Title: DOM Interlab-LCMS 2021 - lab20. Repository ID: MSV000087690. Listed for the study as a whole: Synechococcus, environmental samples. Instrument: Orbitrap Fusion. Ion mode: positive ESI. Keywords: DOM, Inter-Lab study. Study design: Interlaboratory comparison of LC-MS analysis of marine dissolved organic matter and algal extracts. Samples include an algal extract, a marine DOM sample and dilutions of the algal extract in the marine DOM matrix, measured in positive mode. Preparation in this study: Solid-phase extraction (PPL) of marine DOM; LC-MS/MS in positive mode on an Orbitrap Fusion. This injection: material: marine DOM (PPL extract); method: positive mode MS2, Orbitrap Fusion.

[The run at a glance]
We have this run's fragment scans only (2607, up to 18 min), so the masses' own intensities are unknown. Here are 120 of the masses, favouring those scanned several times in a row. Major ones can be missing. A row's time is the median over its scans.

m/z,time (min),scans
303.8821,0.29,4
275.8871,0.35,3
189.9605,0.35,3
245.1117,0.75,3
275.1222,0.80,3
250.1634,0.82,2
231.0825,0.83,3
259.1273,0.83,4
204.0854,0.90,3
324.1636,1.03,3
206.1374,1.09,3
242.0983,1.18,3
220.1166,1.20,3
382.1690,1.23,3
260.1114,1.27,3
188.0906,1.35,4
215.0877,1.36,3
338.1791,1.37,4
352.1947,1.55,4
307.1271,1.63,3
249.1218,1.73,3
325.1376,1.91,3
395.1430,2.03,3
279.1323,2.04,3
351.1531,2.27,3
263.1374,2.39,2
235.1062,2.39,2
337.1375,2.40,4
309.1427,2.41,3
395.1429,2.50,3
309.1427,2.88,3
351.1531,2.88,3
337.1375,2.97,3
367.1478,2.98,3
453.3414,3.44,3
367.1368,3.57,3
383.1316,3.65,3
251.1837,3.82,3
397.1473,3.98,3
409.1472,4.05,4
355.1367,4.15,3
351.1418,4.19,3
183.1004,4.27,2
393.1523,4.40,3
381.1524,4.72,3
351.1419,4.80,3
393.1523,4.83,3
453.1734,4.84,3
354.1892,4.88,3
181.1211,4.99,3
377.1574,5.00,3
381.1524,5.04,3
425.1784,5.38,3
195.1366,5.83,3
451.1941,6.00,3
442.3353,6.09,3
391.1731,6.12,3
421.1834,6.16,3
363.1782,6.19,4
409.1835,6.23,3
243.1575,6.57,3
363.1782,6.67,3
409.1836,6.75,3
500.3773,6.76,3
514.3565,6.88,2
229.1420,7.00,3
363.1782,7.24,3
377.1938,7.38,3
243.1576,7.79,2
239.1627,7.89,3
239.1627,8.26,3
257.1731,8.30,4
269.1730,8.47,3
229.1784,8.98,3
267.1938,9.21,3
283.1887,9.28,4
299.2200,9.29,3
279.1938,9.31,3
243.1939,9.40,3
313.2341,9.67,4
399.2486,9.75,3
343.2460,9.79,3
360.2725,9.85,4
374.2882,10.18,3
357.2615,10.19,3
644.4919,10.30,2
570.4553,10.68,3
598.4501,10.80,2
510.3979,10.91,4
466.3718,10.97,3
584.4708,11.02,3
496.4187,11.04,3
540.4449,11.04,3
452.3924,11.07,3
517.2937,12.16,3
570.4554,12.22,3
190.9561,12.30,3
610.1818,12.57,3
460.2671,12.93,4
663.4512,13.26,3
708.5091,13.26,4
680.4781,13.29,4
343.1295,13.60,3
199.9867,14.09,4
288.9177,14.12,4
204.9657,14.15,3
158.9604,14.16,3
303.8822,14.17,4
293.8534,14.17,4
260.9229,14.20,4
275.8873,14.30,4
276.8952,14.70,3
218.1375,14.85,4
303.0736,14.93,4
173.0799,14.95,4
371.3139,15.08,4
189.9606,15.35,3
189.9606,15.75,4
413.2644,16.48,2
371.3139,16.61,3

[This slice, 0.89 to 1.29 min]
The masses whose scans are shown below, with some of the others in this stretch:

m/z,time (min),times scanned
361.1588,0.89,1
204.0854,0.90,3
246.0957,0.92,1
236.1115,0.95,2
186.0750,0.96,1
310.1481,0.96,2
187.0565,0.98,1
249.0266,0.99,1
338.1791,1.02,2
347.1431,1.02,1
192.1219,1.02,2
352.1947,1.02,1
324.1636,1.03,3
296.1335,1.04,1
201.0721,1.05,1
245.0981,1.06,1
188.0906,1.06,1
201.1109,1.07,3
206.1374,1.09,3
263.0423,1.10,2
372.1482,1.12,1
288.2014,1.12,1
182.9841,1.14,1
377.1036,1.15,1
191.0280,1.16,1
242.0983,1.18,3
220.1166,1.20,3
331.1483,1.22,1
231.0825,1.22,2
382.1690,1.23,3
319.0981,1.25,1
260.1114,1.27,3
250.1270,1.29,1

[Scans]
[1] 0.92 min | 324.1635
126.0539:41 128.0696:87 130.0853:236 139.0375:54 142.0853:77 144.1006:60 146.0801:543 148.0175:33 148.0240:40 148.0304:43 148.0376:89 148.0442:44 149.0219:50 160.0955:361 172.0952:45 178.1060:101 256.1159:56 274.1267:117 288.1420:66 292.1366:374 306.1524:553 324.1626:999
C13H26NO8+; most likely C13H25NO8 as [M+H]+. No structure assigned.
Fragment ions: 324.1626 C13H26NO8+ (precursor) | 306.1524 C13H24NO7+ (H2O lost) | 292.1366 C12H22NO7+ (CH4O lost) | 288.1420 C13H22NO6+ (2 H2O lost) | 274.1267 C12H20NO6+ | 256.1159 C12H18NO5+ | 178.1060 C7H16NO4+ | 172.0952 C8H14NO3+ | 160.0955 C7H14NO3+ | 149.0219 C8H5O3+ | 148.0376 C8H6NO2+ | 146.0801 C6H12NO3+ | 144.1006 C7H14NO2+ | 142.0853 C7H12NO2+ | 139.0375 C7H7O3+ | 130.0853 C6H12NO2+ | 128.0696 C6H10NO2+ | 126.0539 C6H8NO2+

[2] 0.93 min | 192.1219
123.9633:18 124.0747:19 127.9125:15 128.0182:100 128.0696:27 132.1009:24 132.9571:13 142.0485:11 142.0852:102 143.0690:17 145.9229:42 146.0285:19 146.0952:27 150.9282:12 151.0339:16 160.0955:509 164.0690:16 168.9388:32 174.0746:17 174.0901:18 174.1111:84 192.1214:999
C8H18NO4+; most likely C8H17NO4 as [M+H]+. No structure assigned.
Structure candidates for C8H17NO4 [M+H]+, most likely first: CC(C)C(NC(C)C(O)O)C(=O)O 0.25 | not listed 0.75
Fragment ions: 192.1214 C8H18NO4+ (precursor) | 174.1111 C8H16NO3+ (H2O lost) | 160.0955 C7H14NO3+ (CH4O lost) | 142.0852 C7H12NO2+ | 132.1009 C6H14NO2+ (C2H4O2 lost) | 128.0696 C6H10NO2+

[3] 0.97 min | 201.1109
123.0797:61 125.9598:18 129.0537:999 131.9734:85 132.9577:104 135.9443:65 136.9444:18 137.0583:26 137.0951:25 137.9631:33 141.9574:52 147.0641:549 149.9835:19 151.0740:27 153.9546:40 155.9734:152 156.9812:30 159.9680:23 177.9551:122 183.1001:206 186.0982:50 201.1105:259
C10H17O4+; most likely C10H16O4 as [M+H]+. No structure assigned.
Fragment ions: 201.1105 C10H17O4+ (precursor) | 183.1001 C10H15O3+ (H2O lost) | 147.0641 C6H11O4+ (C4H6 lost) | 129.0537 C6H9O3+ (C4H8O lost) | 123.0797 C8H11O+ (C2H6O3 lost)

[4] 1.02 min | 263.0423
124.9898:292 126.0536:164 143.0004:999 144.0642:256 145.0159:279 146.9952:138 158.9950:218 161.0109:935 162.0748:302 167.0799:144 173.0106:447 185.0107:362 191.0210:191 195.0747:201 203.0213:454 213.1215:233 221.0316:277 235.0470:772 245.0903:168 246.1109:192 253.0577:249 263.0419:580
Precursor loses CO to 235.0470, C2H2O to 221.0316, C2H4O2 to 203.0213. Small ions: 167.0799 C8H11N2O2+, 162.0748 C6H12NO4+, 144.0642 C6H10NO3+, 126.0536 C6H8NO2+.

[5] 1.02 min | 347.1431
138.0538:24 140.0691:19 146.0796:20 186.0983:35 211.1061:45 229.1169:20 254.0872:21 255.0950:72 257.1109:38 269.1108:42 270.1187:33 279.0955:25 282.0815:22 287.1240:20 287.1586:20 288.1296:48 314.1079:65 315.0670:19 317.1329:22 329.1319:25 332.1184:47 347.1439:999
Tentative composition C14H23N2O8+.
Structure candidates for C14H22N2O8 [M+H]+, most likely first: Porphyra-334, COC1=C(NC(C(=O)O)C(C)O)CC(O)(CO)CC1=NCC(=O)O 0.21 | Mytilin B, COC1=C(NCC(=O)O)CC(O)(CO)CC1=NC(C(=O)O)C(C)O 0.03 | not listed 0.76
Fragment ions: 347.1439 C14H23N2O8+ (precursor) | 332.1184 C13H20N2O8+• | 329.1319 C14H21N2O7+ (H2O lost) | 314.1079 C13H18N2O7+• | 288.1296 C12H20N2O6+• | 282.0815 C12H14N2O6+• | 279.0955 C13H15N2O5+ | 270.1187 C12H18N2O5+• | 269.1108 C12H17N2O5+ (C2H6O3 lost) | 257.1109 C11H17N2O5+ (C3H6O3 lost) | 255.0950 C11H15N2O5+ (C3H8O3 lost) | 254.0872 C11H14N2O5+• | 229.1169 C10H17N2O4+ | 211.1061 C10H15N2O3+ | 146.0796 C6H12NO3+ | 140.0691 C7H10NO2+ | 138.0538 C7H8NO2+

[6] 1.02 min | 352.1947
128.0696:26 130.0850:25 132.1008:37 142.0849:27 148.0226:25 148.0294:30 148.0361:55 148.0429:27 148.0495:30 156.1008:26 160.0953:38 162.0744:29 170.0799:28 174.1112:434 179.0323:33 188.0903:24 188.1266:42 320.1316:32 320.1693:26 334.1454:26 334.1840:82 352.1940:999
Tentative composition C15H30NO8+.
Fragment ions: 352.1940 C15H30NO8+ (precursor) | 334.1840 C15H28NO7+ (H2O lost) | 188.1266 C9H18NO3+ | 188.0903 C8H14NO4+ | 179.0323 C9H7O4+ | 174.1112 C8H16NO3+ | 170.0799 C8H12NO3+ | 162.0744 C6H12NO4+ | 160.0953 C7H14NO3+ | 156.1008 C8H14NO2+ | 148.0226 C4H6NO5+ | 142.0849 C7H12NO2+ | 132.1008 C6H14NO2+ | 130.0850 C6H12NO2+ | 128.0696 C6H10NO2+

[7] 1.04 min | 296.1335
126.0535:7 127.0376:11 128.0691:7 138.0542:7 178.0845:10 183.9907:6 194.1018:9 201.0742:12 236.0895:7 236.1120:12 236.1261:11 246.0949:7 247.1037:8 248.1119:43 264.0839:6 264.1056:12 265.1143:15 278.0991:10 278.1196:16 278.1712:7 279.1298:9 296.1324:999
Tentative composition C12H18N5O4+.
Fragment ions: 296.1324 C12H18N5O4+ (precursor) | 279.1298 C12H17N5O3+• | 278.0991 C12H14N4O4+• | 265.1143 C11H15N5O3+• | 264.0839 C11H12N4O4+• | 248.1119 C11H14N5O2+ (CH4O2 lost) | 247.1037 C11H13N5O2+• | 236.1120 C10H14N5O2+ (C2H4O2 lost) | 194.1018 C8H12N5O+ | 178.0845 C10H12NO2+ | 138.0542 C7H8NO2+ | 128.0691 C6H10NO2+ | 127.0376 C6H7O3+ | 126.0535 C6H8NO2+

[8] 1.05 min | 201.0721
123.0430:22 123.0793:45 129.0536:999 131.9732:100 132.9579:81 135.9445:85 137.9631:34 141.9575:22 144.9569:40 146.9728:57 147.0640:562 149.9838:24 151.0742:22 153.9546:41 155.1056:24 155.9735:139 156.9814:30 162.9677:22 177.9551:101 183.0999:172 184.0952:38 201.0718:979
Small ions: 147.0640 C6H11O4+, 129.0536 C6H9O3+.

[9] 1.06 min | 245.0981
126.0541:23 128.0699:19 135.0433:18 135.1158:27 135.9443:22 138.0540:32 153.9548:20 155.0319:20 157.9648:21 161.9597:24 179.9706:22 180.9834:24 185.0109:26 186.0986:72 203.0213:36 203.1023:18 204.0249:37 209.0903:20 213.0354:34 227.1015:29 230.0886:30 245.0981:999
Small ions: 138.0540 C7H8NO2+, 126.0541 C6H8NO2+.

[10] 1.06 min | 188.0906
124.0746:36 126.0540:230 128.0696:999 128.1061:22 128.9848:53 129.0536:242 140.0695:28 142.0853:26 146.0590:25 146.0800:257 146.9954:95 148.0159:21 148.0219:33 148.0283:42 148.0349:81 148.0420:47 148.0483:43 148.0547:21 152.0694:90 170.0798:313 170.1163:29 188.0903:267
The ion is C8H14NO4+.
Fragment ions: 188.0903 C8H14NO4+ (precursor) | 170.0798 C8H12NO3+ (H2O lost) | 152.0694 C8H10NO2+ (2 H2O lost) | 146.0800 C6H12NO3+ (C2H2O lost) | 129.0536 C6H9O3+ (C2H5NO lost) | 128.0696 C6H10NO2+ (C2H4O2 lost) | 126.0540 C6H8NO2+ (C2H6O2 lost)

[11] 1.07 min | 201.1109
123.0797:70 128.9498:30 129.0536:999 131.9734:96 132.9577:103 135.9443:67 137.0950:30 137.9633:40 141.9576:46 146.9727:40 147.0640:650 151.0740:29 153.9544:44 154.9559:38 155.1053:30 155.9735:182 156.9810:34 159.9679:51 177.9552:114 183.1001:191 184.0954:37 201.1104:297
C10H17O4+; most likely C10H16O4 as [M+H]+. No structure assigned.
Fragment ions: 201.1104 C10H17O4+ (precursor) | 183.1001 C10H15O3+ (H2O lost) | 147.0640 C6H11O4+ (C4H6 lost) | 129.0536 C6H9O3+ (C4H8O lost) | 123.0797 C8H11O+ (C2H6O3 lost)

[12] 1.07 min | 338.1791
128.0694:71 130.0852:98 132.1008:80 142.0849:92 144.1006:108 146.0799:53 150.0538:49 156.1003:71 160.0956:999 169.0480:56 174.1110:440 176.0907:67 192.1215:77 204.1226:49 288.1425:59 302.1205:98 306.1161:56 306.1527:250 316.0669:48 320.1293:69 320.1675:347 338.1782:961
C14H28NO8+; most likely C14H27NO8 as [M+H]+. No structure assigned. Likely class: Organooxygen compounds.
Fragment ions: 338.1782 C14H28NO8+ (precursor) | 320.1675 C14H26NO7+ (H2O lost) | 306.1527 C13H24NO7+ (CH4O lost) | 288.1425 C13H22NO6+ | 192.1215 C8H18NO4+ | 176.0907 C7H14NO4+ | 174.1110 C8H16NO3+ | 169.0480 C8H9O4+ | 160.0956 C7H14NO3+ | 156.1003 C8H14NO2+ | 150.0538 C8H8NO2+ | 146.0799 C6H12NO3+ | 144.1006 C7H14NO2+ | 142.0849 C7H12NO2+ | 132.1008 C6H14NO2+ | 130.0852 C6H12NO2+ | 128.0694 C6H10NO2+

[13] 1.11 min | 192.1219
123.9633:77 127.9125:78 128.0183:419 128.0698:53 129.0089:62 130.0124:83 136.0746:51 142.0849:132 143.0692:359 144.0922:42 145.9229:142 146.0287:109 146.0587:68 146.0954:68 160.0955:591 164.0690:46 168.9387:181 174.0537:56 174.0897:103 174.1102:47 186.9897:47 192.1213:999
C8H18NO4+; most likely C8H17NO4 as [M+H]+. No structure assigned.

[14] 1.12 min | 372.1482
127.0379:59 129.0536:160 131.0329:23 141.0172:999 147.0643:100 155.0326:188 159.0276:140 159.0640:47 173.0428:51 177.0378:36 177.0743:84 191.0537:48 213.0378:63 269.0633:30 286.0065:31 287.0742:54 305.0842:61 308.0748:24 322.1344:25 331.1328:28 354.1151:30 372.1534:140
Tentative composition C13H26NO11+. Another ion of the same compound would help confirm this.
Fragment ions: 305.0842 C12H17O9+ | 287.0742 C12H15O8+ | 191.0537 C7H11O6+ | 177.0743 C7H13O5+ | 173.0428 C7H9O5+ | 159.0640 C7H11O4+ | 159.0276 C6H7O5+ | 155.0326 C7H7O4+ | 147.0643 C6H11O4+ | 141.0172 C6H5O4+ | 129.0536 C6H9O3+ | 127.0379 C6H7O3+

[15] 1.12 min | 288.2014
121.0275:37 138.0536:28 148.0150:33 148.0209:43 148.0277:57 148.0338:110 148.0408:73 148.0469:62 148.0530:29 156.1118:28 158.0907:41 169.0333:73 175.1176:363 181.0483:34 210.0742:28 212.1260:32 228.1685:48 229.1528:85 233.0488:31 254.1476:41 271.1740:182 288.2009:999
Tentative composition C12H26N5O3+. Likely class: Carboxylic acids and derivatives.
Structure candidates for C12H25N5O3 [M+H]+, most likely first: NCCCCCC(=O)NC(CCCN=C(N)N)C(=O)O 0.16 | LR dipeptide, CC(C)CC(N)C(=O)NC(CCCN=C(N)N)C(=O)O 0.08 | Arginylleucine, CC(C)CC(NC(=O)C(N)CCCNC(=N)N)C(=O)O 0.06 | isoleucylarginine, CCC(C)C(N)C(=O)NC(CCCN=C(N)N)C(=O)O 0.04 | not listed 0.66
Fragment ions: 288.2009 C12H26N5O3+ (precursor) | 271.1740 C12H23N4O3+ (NH3 lost) | 229.1528 C11H21N2O3+ (CH5N3 lost) | 228.1685 C11H22N3O2+ (CH4N2O lost) | 175.1176 C6H15N4O2+ | 158.0907 C6H12N3O2+ | 156.1118 C7H14N3O+ | 138.0536 C7H8NO2+ | 121.0275 C7H5O2+

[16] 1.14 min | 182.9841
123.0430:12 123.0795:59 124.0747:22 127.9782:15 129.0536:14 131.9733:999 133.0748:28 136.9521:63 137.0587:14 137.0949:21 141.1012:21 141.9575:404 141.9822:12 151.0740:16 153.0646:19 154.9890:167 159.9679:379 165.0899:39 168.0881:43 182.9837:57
Likely inorganic or metal-containing ion.

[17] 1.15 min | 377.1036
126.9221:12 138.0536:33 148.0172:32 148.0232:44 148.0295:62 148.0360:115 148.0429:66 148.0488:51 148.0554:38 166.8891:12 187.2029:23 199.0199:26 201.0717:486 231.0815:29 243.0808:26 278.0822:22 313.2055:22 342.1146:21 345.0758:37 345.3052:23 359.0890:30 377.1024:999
C13H22NaO11+; most likely C13H22O11 as [M+Na]+. No structure assigned. A better scan would help confirm this.
Fragment ions: 377.1024 C13H22NaO11+ (precursor) | 345.0758 C12H18NaO10+ (CH4O lost) | 231.0815 C8H16NaO6+ | 201.0717 C7H14NaO5+ | 199.0199 C6H8NaO6+

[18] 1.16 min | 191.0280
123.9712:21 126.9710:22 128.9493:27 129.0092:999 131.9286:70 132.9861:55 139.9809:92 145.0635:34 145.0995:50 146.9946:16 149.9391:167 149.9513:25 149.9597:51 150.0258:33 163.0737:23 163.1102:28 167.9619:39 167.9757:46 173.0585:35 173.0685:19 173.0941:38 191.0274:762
Probably not a sample metabolite as such: calcium adduct ion, CaC5H13NO2S+.

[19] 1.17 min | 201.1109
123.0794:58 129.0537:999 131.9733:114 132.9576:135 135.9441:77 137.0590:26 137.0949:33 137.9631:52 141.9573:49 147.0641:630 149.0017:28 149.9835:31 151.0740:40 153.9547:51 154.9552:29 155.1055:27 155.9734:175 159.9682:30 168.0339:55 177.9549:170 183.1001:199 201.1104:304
C10H17O4+; most likely C10H16O4 as [M+H]+. No structure assigned.
Fragment ions: 201.1104 C10H17O4+ (precursor) | 183.1001 C10H15O3+ (H2O lost) | 151.0740 C9H11O2+ | 147.0641 C6H11O4+ (C4H6 lost) | 129.0537 C6H9O3+ (C4H8O lost) | 123.0794 C8H11O+ (C2H6O3 lost)

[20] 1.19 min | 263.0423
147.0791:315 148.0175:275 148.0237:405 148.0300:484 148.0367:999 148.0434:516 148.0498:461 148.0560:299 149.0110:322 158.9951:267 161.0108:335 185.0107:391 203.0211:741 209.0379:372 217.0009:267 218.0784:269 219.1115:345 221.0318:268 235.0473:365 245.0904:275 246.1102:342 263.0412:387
Precursor loses CO to 235.0473, C2H2O to 221.0318, C2H6O to 217.0009, C2H4O2 to 203.0211.

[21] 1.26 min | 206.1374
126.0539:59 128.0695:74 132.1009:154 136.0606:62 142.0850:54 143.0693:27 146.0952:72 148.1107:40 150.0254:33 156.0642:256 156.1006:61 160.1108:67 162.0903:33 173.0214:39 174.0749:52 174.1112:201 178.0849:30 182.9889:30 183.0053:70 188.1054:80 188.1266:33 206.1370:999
C9H20NO4+; most likely C9H19NO4 as [M+H]+. No structure assigned.

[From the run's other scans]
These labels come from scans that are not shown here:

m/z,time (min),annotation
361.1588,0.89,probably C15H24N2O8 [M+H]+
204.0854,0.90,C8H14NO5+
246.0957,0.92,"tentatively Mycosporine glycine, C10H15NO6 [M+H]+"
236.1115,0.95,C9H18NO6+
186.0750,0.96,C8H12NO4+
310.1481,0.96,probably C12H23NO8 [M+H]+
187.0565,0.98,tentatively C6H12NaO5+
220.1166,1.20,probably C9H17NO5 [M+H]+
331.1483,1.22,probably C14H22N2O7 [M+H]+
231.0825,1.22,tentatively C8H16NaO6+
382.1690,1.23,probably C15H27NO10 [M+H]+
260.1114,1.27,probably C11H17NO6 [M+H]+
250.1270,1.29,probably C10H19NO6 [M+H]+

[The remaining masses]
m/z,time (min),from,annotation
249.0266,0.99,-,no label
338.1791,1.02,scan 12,probably C14H27NO8 [M+H]+
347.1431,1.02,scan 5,tentatively C14H23N2O8+
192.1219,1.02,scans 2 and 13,probably C8H17NO4 [M+H]+
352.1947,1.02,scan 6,tentatively C15H30NO8+
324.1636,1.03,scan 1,probably C13H25NO8 [M+H]+
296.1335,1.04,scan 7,tentatively C12H18N5O4+
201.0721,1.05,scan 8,no label
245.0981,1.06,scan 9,no label
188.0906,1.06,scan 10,C8H14NO4+
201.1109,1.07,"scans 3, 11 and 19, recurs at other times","probably C10H16O4 [M+H]+ (perhaps background, or a peak's tail)"
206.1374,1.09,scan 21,probably C9H19NO4 [M+H]+
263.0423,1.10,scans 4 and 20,no label
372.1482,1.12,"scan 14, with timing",probably [M+NH4]+ of the molecule that gives 377.1036 (C13H22O11)
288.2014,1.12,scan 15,tentatively C12H26N5O3+
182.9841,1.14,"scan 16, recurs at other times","probably an inorganic or metal-containing ion (perhaps background, or a peak's tail)"
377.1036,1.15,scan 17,probably C13H22O11 [M+Na]+
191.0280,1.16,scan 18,probably a calcium adduct ion
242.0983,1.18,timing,probably [M+Na]+ of the molecule that gives 220.1166 (C9H17NO5)
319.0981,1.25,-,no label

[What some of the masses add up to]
- At 1.15 min, 2 masses probably come from one molecule, C13H22O11: 377.1036 [M+Na]+ and 372.1482 [M+NH4]+.
- At 1.20 min, 2 masses probably come from one molecule, C9H17NO5: 220.1166 [M+H]+ and 242.0983 [M+Na]+.